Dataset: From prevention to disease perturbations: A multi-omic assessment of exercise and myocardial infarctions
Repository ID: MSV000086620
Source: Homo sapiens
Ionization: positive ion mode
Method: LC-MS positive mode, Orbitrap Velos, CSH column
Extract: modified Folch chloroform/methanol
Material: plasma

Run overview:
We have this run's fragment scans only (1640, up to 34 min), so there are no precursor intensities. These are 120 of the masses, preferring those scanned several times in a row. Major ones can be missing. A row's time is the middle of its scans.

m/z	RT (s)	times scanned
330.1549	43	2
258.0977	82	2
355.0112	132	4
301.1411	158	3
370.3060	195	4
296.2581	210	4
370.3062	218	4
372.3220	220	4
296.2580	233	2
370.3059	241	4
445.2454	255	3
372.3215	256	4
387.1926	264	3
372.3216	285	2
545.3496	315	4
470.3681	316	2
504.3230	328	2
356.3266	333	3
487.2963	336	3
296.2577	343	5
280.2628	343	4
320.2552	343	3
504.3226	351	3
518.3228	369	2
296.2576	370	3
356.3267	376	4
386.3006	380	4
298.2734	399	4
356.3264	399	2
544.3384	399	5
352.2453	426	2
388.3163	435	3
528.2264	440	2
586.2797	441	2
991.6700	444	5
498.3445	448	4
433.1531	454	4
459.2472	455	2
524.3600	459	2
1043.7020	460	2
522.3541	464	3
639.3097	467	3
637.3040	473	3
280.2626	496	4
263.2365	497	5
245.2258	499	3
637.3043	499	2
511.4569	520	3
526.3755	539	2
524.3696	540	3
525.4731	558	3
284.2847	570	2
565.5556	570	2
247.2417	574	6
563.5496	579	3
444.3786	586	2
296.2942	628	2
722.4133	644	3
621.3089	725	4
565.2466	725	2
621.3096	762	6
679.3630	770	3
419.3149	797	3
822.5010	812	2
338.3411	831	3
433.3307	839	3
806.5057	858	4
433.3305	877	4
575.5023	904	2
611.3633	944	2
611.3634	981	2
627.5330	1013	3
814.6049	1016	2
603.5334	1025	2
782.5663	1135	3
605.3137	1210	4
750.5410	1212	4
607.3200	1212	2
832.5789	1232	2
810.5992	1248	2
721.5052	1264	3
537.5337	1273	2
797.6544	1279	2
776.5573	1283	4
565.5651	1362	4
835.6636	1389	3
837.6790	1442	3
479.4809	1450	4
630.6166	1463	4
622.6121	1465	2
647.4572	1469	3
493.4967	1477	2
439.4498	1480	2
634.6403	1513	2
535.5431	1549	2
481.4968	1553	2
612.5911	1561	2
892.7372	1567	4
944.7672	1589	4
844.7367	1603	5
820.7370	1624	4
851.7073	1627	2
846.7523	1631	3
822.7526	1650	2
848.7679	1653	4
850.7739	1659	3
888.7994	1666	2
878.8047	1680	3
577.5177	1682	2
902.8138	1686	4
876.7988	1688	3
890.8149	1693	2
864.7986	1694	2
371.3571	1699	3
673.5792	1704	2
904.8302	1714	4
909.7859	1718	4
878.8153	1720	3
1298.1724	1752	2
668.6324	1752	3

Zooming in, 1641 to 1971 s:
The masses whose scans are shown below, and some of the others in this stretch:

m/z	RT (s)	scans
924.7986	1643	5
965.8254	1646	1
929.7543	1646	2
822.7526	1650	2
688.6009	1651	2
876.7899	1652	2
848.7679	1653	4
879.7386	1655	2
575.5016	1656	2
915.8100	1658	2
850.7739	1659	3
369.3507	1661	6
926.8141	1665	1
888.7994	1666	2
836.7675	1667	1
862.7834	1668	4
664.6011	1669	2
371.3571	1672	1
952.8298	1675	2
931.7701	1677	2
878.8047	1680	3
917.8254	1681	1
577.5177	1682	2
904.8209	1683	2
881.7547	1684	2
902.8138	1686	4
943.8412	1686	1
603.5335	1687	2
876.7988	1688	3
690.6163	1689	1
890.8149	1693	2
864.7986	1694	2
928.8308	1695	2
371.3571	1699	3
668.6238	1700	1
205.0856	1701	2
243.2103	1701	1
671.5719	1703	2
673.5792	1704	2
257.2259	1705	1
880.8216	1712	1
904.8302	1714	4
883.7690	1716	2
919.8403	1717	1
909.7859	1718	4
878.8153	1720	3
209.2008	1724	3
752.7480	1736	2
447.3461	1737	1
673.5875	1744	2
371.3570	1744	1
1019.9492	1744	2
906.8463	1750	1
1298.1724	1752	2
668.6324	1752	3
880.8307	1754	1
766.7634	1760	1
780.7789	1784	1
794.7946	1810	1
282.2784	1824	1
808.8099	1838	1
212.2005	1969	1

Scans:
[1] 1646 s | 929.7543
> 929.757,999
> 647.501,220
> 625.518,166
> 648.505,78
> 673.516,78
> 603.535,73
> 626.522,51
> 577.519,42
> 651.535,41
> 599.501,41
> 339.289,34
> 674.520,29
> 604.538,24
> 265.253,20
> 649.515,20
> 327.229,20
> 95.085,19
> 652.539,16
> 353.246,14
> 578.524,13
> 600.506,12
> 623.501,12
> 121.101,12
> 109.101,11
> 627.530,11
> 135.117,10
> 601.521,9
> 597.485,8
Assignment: Ion C59H102NaO6+, likely [M+Na]+ of C59H102O6; structure open. Likely class: Glycerolipids.
Annotated peaks:
95.085 C7H11+
109.101 C8H13+
121.101 C9H13+
135.117 C10H15+
265.253 C18H33O+
327.229 C20H32NaO2+
339.289 C21H39O3+
353.246 C22H34NaO2+
577.519 C37H69O4+
601.521 C39H69O4+
603.535 C39H71O4+
627.530 C39H72NaO4+
649.515 C41H70NaO4+
651.535 C43H71O4+
673.516 C43H70NaO4+
929.757 C59H102NaO6+ precursor

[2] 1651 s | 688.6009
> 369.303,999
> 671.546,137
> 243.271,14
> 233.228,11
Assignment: Ion formula probably C47H78NO2+.
Annotated peaks:
369.303 C25H39NO+•

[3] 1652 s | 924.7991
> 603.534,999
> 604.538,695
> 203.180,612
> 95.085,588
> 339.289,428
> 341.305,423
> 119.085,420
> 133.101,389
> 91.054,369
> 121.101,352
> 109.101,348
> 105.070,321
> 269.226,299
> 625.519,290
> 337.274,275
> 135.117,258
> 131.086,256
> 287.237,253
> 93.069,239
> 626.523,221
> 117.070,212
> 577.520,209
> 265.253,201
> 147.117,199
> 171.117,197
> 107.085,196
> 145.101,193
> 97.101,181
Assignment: Elutes with scan 1, and the two masses fit one molecule, C59H102O6, as [M+Na]+ there and [M+NH4]+ here. Lipid: TG 56:6 (C59H102O6, [M+NH4]+). Sum composition; the individual chains are not resolved.
Annotated peaks:
91.054 C7H7+
93.069 C7H9+
95.085 C7H11+
97.101 C7H13+
105.070 C8H9+
107.085 C8H11+
109.101 C8H13+
117.070 C9H9+
119.085 C9H11+
121.101 C9H13+
131.086 C10H11+
133.101 C10H13+
135.117 C10H15+
145.101 C11H13+
147.117 C11H15+
171.117 C13H15+
203.180 C15H23+
265.253 C18H33O+
269.226 C20H29+
287.237 C20H31O+
337.274 C21H37O3+
339.289 C21H39O3+
341.305 C21H41O3+
577.520 C37H69O4+
603.534 C39H71O4+
625.519 C41H69O4+

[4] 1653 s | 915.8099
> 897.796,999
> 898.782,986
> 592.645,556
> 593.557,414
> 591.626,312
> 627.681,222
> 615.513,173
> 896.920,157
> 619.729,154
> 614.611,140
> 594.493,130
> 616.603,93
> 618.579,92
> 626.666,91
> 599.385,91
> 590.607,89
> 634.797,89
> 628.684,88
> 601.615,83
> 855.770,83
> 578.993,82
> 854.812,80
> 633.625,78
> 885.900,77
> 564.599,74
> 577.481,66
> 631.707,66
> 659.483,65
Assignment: Composition C57H107N2O6+; not identified further. This ion alone may not settle the call.

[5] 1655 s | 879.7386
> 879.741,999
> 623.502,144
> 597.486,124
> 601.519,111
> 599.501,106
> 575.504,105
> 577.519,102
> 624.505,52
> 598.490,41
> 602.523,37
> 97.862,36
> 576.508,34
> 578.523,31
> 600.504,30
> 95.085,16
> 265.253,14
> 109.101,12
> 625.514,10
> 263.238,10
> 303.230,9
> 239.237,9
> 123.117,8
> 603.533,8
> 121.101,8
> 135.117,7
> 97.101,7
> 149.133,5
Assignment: Ion C55H100NaO6+, likely [M+Na]+ of C55H100O6; structure open. Likely class: Glycerolipids.
Annotated peaks:
95.085 C7H11+
97.101 C7H13+
109.101 C8H13+
121.101 C9H13+
123.117 C9H15+
135.117 C10H15+
239.237 C16H31O+
263.238 C18H31O+
265.253 C18H33O+
303.230 C18H32NaO2+
575.504 C37H67O4+
577.519 C37H69O4+
601.519 C39H69O4+
623.502 C39H68NaO4+
879.741 C55H100NaO6+ precursor

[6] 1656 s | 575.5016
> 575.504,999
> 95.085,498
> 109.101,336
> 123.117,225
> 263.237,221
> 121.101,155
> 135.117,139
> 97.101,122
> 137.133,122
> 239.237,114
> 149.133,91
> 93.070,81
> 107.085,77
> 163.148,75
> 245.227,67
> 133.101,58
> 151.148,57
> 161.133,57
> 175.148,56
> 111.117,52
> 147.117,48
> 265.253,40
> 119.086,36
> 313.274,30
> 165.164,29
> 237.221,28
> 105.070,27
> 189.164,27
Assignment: Composition C37H67O4+; not identified further. Likely class: Glycerolipids.
Annotated peaks:
93.070 C7H9+
95.085 C7H11+
97.101 C7H13+
105.070 C8H9+
107.085 C8H11+
109.101 C8H13+
111.117 C8H15+
119.086 C9H11+
121.101 C9H13+
123.117 C9H15+
133.101 C10H13+
135.117 C10H15+
137.133 C10H17+
147.117 C11H15+
149.133 C11H17+
151.148 C11H19+
161.133 C12H17+
163.148 C12H19+
165.164 C12H21+
175.148 C13H19+
189.164 C14H21+
237.221 C16H29O+
239.237 C16H31O+
245.227 C18H29+
263.237 C18H31O+
265.253 C18H33O+
313.274 C19H37O3+
575.504 C37H67O4+ precursor

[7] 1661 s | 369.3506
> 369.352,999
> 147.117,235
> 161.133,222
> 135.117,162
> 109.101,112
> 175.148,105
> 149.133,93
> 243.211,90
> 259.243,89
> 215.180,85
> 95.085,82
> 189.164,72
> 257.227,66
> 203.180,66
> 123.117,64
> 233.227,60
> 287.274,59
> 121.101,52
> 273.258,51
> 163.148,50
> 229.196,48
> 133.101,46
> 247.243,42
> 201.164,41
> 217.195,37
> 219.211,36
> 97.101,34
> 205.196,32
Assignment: Composition C27H45+; not identified further. Likely class: Steroids and steroid derivatives.
Annotated peaks:
95.085 C7H11+
97.101 C7H13+
109.101 C8H13+
121.101 C9H13+
123.117 C9H15+
133.101 C10H13+
135.117 C10H15+
147.117 C11H15+
149.133 C11H17+
161.133 C12H17+
163.148 C12H19+
175.148 C13H19+
189.164 C14H21+
201.164 C15H21+
203.180 C15H23+
205.196 C15H25+
215.180 C16H23+
217.195 C16H25+
219.211 C16H27+
229.196 C17H25+
233.227 C17H29+
243.211 C18H27+
247.243 C18H31+
257.227 C19H29+
259.243 C19H31+
273.258 C20H33+ (loss of C7H12)
287.274 C21H35+ (loss of C6H10)
369.352 C27H45+ precursor

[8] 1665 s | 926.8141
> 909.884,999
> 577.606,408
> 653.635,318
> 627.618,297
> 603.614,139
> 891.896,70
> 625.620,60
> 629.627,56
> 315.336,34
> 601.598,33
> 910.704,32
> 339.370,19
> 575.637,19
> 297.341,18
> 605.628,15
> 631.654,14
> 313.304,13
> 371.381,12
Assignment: Ion formula probably C59H108NO6+. This scan alone may not settle the call.

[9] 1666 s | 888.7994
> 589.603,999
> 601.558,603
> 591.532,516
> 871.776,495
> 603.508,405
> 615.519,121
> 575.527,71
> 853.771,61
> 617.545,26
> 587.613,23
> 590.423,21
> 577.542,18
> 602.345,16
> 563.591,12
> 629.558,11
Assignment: Composition C56H106NO6+; not identified further. This scan alone may not settle the call.

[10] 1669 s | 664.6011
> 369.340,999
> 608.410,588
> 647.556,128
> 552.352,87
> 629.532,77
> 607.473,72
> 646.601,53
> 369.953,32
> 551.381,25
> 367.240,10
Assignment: Composition C45H78NO2+; not identified further. This ion alone may not settle the call.

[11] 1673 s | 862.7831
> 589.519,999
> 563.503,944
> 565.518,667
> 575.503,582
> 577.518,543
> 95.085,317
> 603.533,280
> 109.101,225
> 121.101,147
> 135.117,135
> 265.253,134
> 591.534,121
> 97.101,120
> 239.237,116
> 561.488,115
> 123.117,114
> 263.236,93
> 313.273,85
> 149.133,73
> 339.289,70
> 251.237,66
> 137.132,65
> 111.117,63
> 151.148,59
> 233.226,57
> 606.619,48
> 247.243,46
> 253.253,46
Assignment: Level 3: TG 51:2 | C54H100O6 | [M+NH4]+. Sum composition; the individual chains are not resolved.
Annotated peaks:
95.085 C7H11+
97.101 C7H13+
109.101 C8H13+
111.117 C8H15+
121.101 C9H13+
123.117 C9H15+
135.117 C10H15+
137.132 C10H17+
149.133 C11H17+
151.148 C11H19+
233.226 C17H29+
239.237 C16H31O+
247.243 C18H31+
251.237 C17H31O+
253.253 C17H33O+
263.236 C18H31O+
265.253 C18H33O+
313.273 C19H37O3+
339.289 C21H39O3+
561.488 C36H65O4+
563.503 C36H67O4+
565.518 C36H69O4+
575.503 C37H67O4+
577.518 C37H69O4+
589.519 C38H69O4+
591.534 C38H71O4+
603.533 C39H71O4+
606.619 C40H80NO2+

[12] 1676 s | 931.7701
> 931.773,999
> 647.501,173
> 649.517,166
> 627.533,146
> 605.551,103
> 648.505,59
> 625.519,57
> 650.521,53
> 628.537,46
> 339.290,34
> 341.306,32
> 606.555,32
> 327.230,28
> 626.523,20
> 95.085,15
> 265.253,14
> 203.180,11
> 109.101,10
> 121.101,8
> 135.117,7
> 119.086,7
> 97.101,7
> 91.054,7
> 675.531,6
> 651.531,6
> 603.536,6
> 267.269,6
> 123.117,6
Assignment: Ion C59H104NaO6+, likely [M+Na]+ of C59H104O6; structure open. Likely class: Glycerolipids.
Annotated peaks:
95.085 C7H11+
109.101 C8H13+
119.086 C9H11+
121.101 C9H13+
135.117 C10H15+
203.180 C15H23+
265.253 C18H33O+
327.230 C20H32NaO2+
339.290 C21H39O3+
341.306 C21H41O3+
605.551 C39H73O4+
625.519 C41H69O4+
647.501 C41H68NaO4+
931.773 C59H104NaO6+ precursor

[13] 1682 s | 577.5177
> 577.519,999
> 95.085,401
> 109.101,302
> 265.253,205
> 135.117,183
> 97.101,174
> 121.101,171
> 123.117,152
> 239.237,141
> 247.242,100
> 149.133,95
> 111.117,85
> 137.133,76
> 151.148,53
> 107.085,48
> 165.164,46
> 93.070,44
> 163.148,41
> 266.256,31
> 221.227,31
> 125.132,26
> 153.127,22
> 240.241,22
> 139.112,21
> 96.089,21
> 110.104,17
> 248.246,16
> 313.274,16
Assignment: Composition C37H69O4+; not identified further. Likely class: Glycerolipids.
Annotated peaks:
93.070 C7H9+
95.085 C7H11+
97.101 C7H13+
107.085 C8H11+
109.101 C8H13+
111.117 C8H15+
121.101 C9H13+
123.117 C9H15+
125.132 C9H17+
135.117 C10H15+
137.133 C10H17+
139.112 C9H15O+
149.133 C11H17+
151.148 C11H19+
153.127 C10H17O+
163.148 C12H19+
165.164 C12H21+
221.227 C16H29+
239.237 C16H31O+
247.242 C18H31+
265.253 C18H33O+
577.519 C37H69O4+ precursor

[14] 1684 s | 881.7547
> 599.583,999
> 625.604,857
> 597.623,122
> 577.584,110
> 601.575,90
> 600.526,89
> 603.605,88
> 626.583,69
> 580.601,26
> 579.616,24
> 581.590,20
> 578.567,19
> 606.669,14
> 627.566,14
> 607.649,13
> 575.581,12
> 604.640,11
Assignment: Composition C55H102NaO6+; not identified further. This scan alone may not settle the call.

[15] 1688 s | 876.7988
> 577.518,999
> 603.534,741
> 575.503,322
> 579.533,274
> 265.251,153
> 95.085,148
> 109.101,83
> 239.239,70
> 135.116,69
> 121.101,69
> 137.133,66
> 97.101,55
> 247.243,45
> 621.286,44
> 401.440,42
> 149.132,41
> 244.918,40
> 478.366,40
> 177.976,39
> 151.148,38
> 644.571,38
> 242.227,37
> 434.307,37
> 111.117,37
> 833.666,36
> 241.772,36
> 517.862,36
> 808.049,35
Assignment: Lipid: TG 52:2 (C55H102O6, [M+NH4]+). Sum composition; the individual chains are not resolved.
Annotated peaks:
95.085 C7H11+
97.101 C7H13+
109.101 C8H13+
121.101 C9H13+
135.116 C10H15+
137.133 C10H17+
149.132 C11H17+
247.243 C18H31+
575.503 C37H67O4+
577.518 C37H69O4+
579.533 C37H71O4+
603.534 C39H71O4+

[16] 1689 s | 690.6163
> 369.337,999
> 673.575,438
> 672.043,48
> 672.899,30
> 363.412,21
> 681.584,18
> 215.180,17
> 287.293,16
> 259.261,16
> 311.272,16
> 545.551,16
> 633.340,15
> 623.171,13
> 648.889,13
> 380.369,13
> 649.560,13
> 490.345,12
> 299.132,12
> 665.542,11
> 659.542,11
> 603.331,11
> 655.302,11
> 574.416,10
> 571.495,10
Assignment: Ion formula probably C47H80NO2+. This scan alone may not settle the call.

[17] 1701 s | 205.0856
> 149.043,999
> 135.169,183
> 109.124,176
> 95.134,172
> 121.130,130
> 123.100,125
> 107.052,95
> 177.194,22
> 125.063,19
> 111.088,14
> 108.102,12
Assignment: Ion formula probably C12H13O3+. This scan alone may not settle the call. Much of the strong signal is not assigned to this ion.

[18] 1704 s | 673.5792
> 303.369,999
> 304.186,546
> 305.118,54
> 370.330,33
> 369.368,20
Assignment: Ion formula probably C45H76NaO2+. The selected precursor is its M+2 isotope peak.

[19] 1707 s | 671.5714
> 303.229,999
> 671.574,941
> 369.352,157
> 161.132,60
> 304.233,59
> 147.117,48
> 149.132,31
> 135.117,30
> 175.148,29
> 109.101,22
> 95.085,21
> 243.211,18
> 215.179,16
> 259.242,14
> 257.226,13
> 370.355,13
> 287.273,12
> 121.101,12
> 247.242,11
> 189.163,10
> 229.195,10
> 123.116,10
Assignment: [M+Na]+ of C45H76O2. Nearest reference: CE 18:2; the fit is partial. Belongs to cholesteryl ester.
Annotated peaks:
121.101 C9H13+
161.132 C12H17+
259.242 C19H31+
303.229 C18H32NaO2+
369.352 C27H45+
671.574 C45H76NaO2+ precursor

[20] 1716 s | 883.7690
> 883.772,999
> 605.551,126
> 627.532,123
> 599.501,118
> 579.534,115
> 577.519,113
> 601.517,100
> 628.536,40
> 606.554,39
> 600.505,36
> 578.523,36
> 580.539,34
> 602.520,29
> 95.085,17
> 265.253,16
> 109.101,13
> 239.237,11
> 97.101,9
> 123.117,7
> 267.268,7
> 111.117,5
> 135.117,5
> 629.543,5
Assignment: Ion C55H104NaO6+, likely [M+Na]+ of C55H104O6; structure open. Likely class: Glycerolipids.
Annotated peaks:
95.085 C7H11+
97.101 C7H13+
109.101 C8H13+
111.117 C8H15+
123.117 C9H15+
135.117 C10H15+
239.237 C16H31O+
265.253 C18H33O+
267.268 C18H35O+
577.519 C37H69O4+
579.534 C37H71O4+
599.501 C37H68NaO4+
605.551 C39H73O4+
627.532 C39H72NaO4+
883.772 C55H104NaO6+ precursor

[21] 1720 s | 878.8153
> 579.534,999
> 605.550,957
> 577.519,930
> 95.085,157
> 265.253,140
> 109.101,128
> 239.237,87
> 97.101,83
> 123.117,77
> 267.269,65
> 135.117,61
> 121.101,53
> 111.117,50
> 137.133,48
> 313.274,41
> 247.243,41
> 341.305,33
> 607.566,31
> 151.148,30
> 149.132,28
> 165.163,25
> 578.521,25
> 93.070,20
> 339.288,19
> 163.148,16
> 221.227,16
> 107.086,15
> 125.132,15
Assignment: Elutes with scan 20, and the two masses fit one molecule, C55H104O6, as [M+Na]+ there and [M+NH4]+ here. Level 3: TG 52:1 | C55H104O6 | [M+NH4]+. Sum composition; the individual chains are not resolved.
Annotated peaks:
95.085 C7H11+
97.101 C7H13+
109.101 C8H13+
111.117 C8H15+
121.101 C9H13+
123.117 C9H15+
135.117 C10H15+
137.133 C10H17+
239.237 C16H31O+
247.243 C18H31+
265.253 C18H33O+
267.269 C18H35O+
313.274 C19H37O3+
577.519 C37H69O4+
579.534 C37H71O4+
605.550 C39H73O4+

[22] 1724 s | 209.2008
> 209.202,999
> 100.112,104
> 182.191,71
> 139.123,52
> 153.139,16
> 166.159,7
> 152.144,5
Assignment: Ion C13H25N2+, likely [M+H]+ of C13H24N2; structure open.
Annotated peaks:
100.112 C6H14N+
139.123 C8H15N2+ (loss of C5H10)
152.144 C10H18N+ (loss of C3H7N)
153.139 C9H17N2+ (loss of C4H8)
166.159 C11H20N+ (loss of C2H5N)
182.191 C12H24N+ (loss of HCN)
209.202 C13H25N2+ precursor

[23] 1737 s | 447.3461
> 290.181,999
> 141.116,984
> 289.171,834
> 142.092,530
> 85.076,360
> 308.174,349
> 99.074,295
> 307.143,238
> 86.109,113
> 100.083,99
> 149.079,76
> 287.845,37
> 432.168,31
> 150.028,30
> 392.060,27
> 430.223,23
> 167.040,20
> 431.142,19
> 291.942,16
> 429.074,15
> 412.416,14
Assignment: Ion formula probably C28H47O4+. This scan alone may not settle the call. Much of the strong signal is not assigned to this ion.

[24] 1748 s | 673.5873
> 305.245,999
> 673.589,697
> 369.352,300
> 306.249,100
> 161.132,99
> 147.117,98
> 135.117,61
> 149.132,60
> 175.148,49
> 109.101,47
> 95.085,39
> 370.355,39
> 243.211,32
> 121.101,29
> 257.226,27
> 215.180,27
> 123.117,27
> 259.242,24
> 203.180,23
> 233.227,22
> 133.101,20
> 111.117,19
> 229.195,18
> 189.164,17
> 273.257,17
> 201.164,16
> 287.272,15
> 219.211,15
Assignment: Ion C45H78NaO2+, likely [M+Na]+ of C45H78O2; structure open. Likely class: Steroids and steroid derivatives.
Annotated peaks:
109.101 C8H13+
135.117 C10H15+
147.117 C11H15+
149.132 C11H17+
161.132 C12H17+
175.148 C13H19+
305.245 C18H34NaO2+
369.352 C27H45+
673.589 C45H78NaO2+ precursor

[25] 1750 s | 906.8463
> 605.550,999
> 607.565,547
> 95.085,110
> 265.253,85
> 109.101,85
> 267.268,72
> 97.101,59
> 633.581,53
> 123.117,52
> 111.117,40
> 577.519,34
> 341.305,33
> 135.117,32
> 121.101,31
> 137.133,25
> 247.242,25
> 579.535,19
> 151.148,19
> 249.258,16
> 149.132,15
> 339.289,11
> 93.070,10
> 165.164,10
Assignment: [M+NH4]+ of TG 54:1, C57H108O6 (rule-based lipid annotation).
Annotated peaks:
95.085 C7H11+
97.101 C7H13+
109.101 C8H13+
111.117 C8H15+
123.117 C9H15+
265.253 C18H33O+
267.268 C18H35O+
605.550 C39H73O4+
607.565 C39H75O4+
633.581 C41H77O4+

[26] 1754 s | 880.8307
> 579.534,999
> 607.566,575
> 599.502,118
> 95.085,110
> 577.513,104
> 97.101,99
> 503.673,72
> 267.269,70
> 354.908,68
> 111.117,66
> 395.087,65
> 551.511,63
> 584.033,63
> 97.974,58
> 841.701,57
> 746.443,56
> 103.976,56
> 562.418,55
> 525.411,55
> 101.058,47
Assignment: triacylglycerol; TG 52:0; C55H106O6; [M+NH4]+. Sum composition; the individual chains are not resolved.
Annotated peaks:
95.085 C7H11+
97.101 C7H13+
111.117 C8H15+
267.269 C18H35O+
579.534 C37H71O4+
607.566 C39H75O4+

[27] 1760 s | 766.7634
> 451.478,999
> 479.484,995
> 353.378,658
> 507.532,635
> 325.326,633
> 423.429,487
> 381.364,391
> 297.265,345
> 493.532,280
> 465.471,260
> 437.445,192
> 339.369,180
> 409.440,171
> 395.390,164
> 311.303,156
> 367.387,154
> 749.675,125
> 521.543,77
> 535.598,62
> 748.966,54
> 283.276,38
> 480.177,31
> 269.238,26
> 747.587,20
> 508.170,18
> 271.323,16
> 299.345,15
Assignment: Ion formula probably C49H100NO4+.

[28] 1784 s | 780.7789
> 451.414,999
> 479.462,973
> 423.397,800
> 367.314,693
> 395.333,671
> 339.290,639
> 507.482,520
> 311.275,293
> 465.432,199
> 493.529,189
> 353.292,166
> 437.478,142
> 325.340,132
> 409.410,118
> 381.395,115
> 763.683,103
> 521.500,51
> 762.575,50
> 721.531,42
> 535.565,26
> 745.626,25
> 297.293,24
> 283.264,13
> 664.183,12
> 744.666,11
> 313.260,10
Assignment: Ion formula probably C50H102NO4+. Much of the strong signal is not assigned to this ion.

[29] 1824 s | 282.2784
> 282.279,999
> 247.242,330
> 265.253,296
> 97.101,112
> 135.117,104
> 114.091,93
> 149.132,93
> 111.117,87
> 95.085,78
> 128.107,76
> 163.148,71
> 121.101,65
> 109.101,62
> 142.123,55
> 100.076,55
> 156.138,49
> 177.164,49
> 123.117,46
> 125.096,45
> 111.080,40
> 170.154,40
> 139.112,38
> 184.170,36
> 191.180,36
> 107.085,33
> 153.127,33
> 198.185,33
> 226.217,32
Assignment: A weak lead: FA 18:1 amide, C18H35NO, [M+H]+.
Annotated peaks:
95.085 C7H11+
97.101 C7H13+
100.076 C5H10NO+
107.085 C8H11+
109.101 C8H13+
111.080 C7H11O+
111.117 C8H15+
114.091 C6H12NO+
121.101 C9H13+
123.117 C9H15+
125.096 C8H13O+
128.107 C7H14NO+
135.117 C10H15+
139.112 C9H15O+
142.123 C8H16NO+
149.132 C11H17+
153.127 C10H17O+
156.138 C9H18NO+
170.154 C10H20NO+
184.170 C11H22NO+ (loss of C7H14)
198.185 C12H24NO+ (loss of C6H12)
226.217 C14H28NO+ (loss of C4H8)
247.242 C18H31+ (loss of H2O + NH3)
265.253 C18H33O+ (loss of NH3)
282.279 C18H36NO+ precursor

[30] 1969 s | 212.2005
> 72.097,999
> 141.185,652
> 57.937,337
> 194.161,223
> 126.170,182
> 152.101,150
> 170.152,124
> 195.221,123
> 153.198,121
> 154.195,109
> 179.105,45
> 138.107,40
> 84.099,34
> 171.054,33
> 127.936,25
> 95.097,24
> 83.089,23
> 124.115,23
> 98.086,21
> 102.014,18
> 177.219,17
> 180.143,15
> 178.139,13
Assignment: Ion formula probably C13H26NO+. Much of the strong signal is not assigned to this ion.

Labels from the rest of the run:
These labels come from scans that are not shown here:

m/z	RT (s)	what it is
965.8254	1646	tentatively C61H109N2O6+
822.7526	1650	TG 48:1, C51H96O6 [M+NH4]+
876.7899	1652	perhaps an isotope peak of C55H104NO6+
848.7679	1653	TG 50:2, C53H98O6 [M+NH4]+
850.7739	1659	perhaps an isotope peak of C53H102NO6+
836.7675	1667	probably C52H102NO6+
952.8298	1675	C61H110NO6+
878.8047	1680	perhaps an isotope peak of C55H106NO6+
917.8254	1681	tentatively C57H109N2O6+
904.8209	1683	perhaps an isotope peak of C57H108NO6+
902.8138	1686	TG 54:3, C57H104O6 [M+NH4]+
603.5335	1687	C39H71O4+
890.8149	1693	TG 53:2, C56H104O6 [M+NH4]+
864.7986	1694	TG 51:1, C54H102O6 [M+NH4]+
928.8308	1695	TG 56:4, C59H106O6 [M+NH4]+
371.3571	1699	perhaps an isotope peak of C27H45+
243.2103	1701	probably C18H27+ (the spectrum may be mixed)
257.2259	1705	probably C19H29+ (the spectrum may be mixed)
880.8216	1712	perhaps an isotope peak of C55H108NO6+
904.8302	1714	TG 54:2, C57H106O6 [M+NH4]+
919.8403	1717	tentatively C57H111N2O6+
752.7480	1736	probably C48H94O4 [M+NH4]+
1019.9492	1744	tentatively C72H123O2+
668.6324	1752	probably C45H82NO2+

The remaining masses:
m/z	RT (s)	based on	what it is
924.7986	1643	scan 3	TG 56:6, C59H102O6 [M+NH4]+
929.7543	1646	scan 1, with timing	probably [M+Na]+ of the molecule that gives 924.7986 (TG 56:6)
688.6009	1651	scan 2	tentatively C47H78NO2+
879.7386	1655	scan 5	probably C55H100O6 [M+Na]+
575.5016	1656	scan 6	C37H67O4+
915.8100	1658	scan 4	probably C57H107N2O6+
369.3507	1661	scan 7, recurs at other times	C27H45+ (perhaps background, or a peak's tail)
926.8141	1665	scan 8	tentatively C59H108NO6+
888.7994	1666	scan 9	probably C56H106NO6+
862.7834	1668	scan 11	TG 51:2, C54H100O6 [M+NH4]+
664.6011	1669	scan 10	probably C45H78NO2+
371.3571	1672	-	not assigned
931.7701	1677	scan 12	probably C59H104O6 [M+Na]+
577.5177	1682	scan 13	C37H69O4+
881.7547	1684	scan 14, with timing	probably [M+Na]+ of the molecule that gives 876.7988 (TG 52:2)
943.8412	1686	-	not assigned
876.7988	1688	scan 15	TG 52:2, C55H102O6 [M+NH4]+
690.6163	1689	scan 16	tentatively C47H80NO2+
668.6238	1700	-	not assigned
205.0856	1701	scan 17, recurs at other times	tentatively C12H13O3+ (the spectrum may be mixed) (perhaps background, or a peak's tail)
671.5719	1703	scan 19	tentatively CE 18:2 or an isomer, C45H76O2 [M+Na]+
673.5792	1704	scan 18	perhaps an isotope peak of C45H76NaO2+
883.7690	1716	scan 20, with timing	probably [M+Na]+ of the molecule that gives 878.8153 (TG 52:1)
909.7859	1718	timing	probably [M+Na]+ of the molecule that gives 904.8302 (TG 54:2)
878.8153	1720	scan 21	TG 52:1, C55H104O6 [M+NH4]+
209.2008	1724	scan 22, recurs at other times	probably C13H24N2 [M+H]+ (perhaps background, or a peak's tail)
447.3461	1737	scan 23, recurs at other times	tentatively C28H47O4+ (the spectrum may be mixed) (perhaps background, or a peak's tail)
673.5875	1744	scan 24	probably C45H78O2 [M+Na]+
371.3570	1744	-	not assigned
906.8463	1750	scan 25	TG 54:1, C57H108O6 [M+NH4]+
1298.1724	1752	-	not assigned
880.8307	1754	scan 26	TG 52:0, C55H106O6 [M+NH4]+
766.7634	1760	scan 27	tentatively C49H100NO4+
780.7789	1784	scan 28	tentatively C50H102NO4+ (the spectrum may be mixed)
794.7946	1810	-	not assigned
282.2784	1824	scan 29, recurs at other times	tentatively FA 18:1 amide, C18H35NO [M+H]+, usually a lab contaminant (perhaps background, or a peak's tail)
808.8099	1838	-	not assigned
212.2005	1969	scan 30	tentatively C13H26NO+ (the spectrum may be mixed)

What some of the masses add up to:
- At 1643 s, 2 masses probably come from one molecule, TG 56:6 (C59H102O6): 924.7986 [M+NH4]+ and 929.7543 [M+Na]+.
- At 1688 s, 2 masses probably come from one molecule, TG 52:2 (C55H102O6): 876.7988 [M+NH4]+ and 881.7547 [M+Na]+.
- At 1714 s, 2 masses probably come from one molecule, TG 54:2 (C57H106O6): 904.8302 [M+NH4]+ and 909.7859 [M+Na]+.
- At 1720 s, 2 masses probably come from one molecule, TG 52:1 (C55H104O6): 878.8153 [M+NH4]+ and 883.7690 [M+Na]+.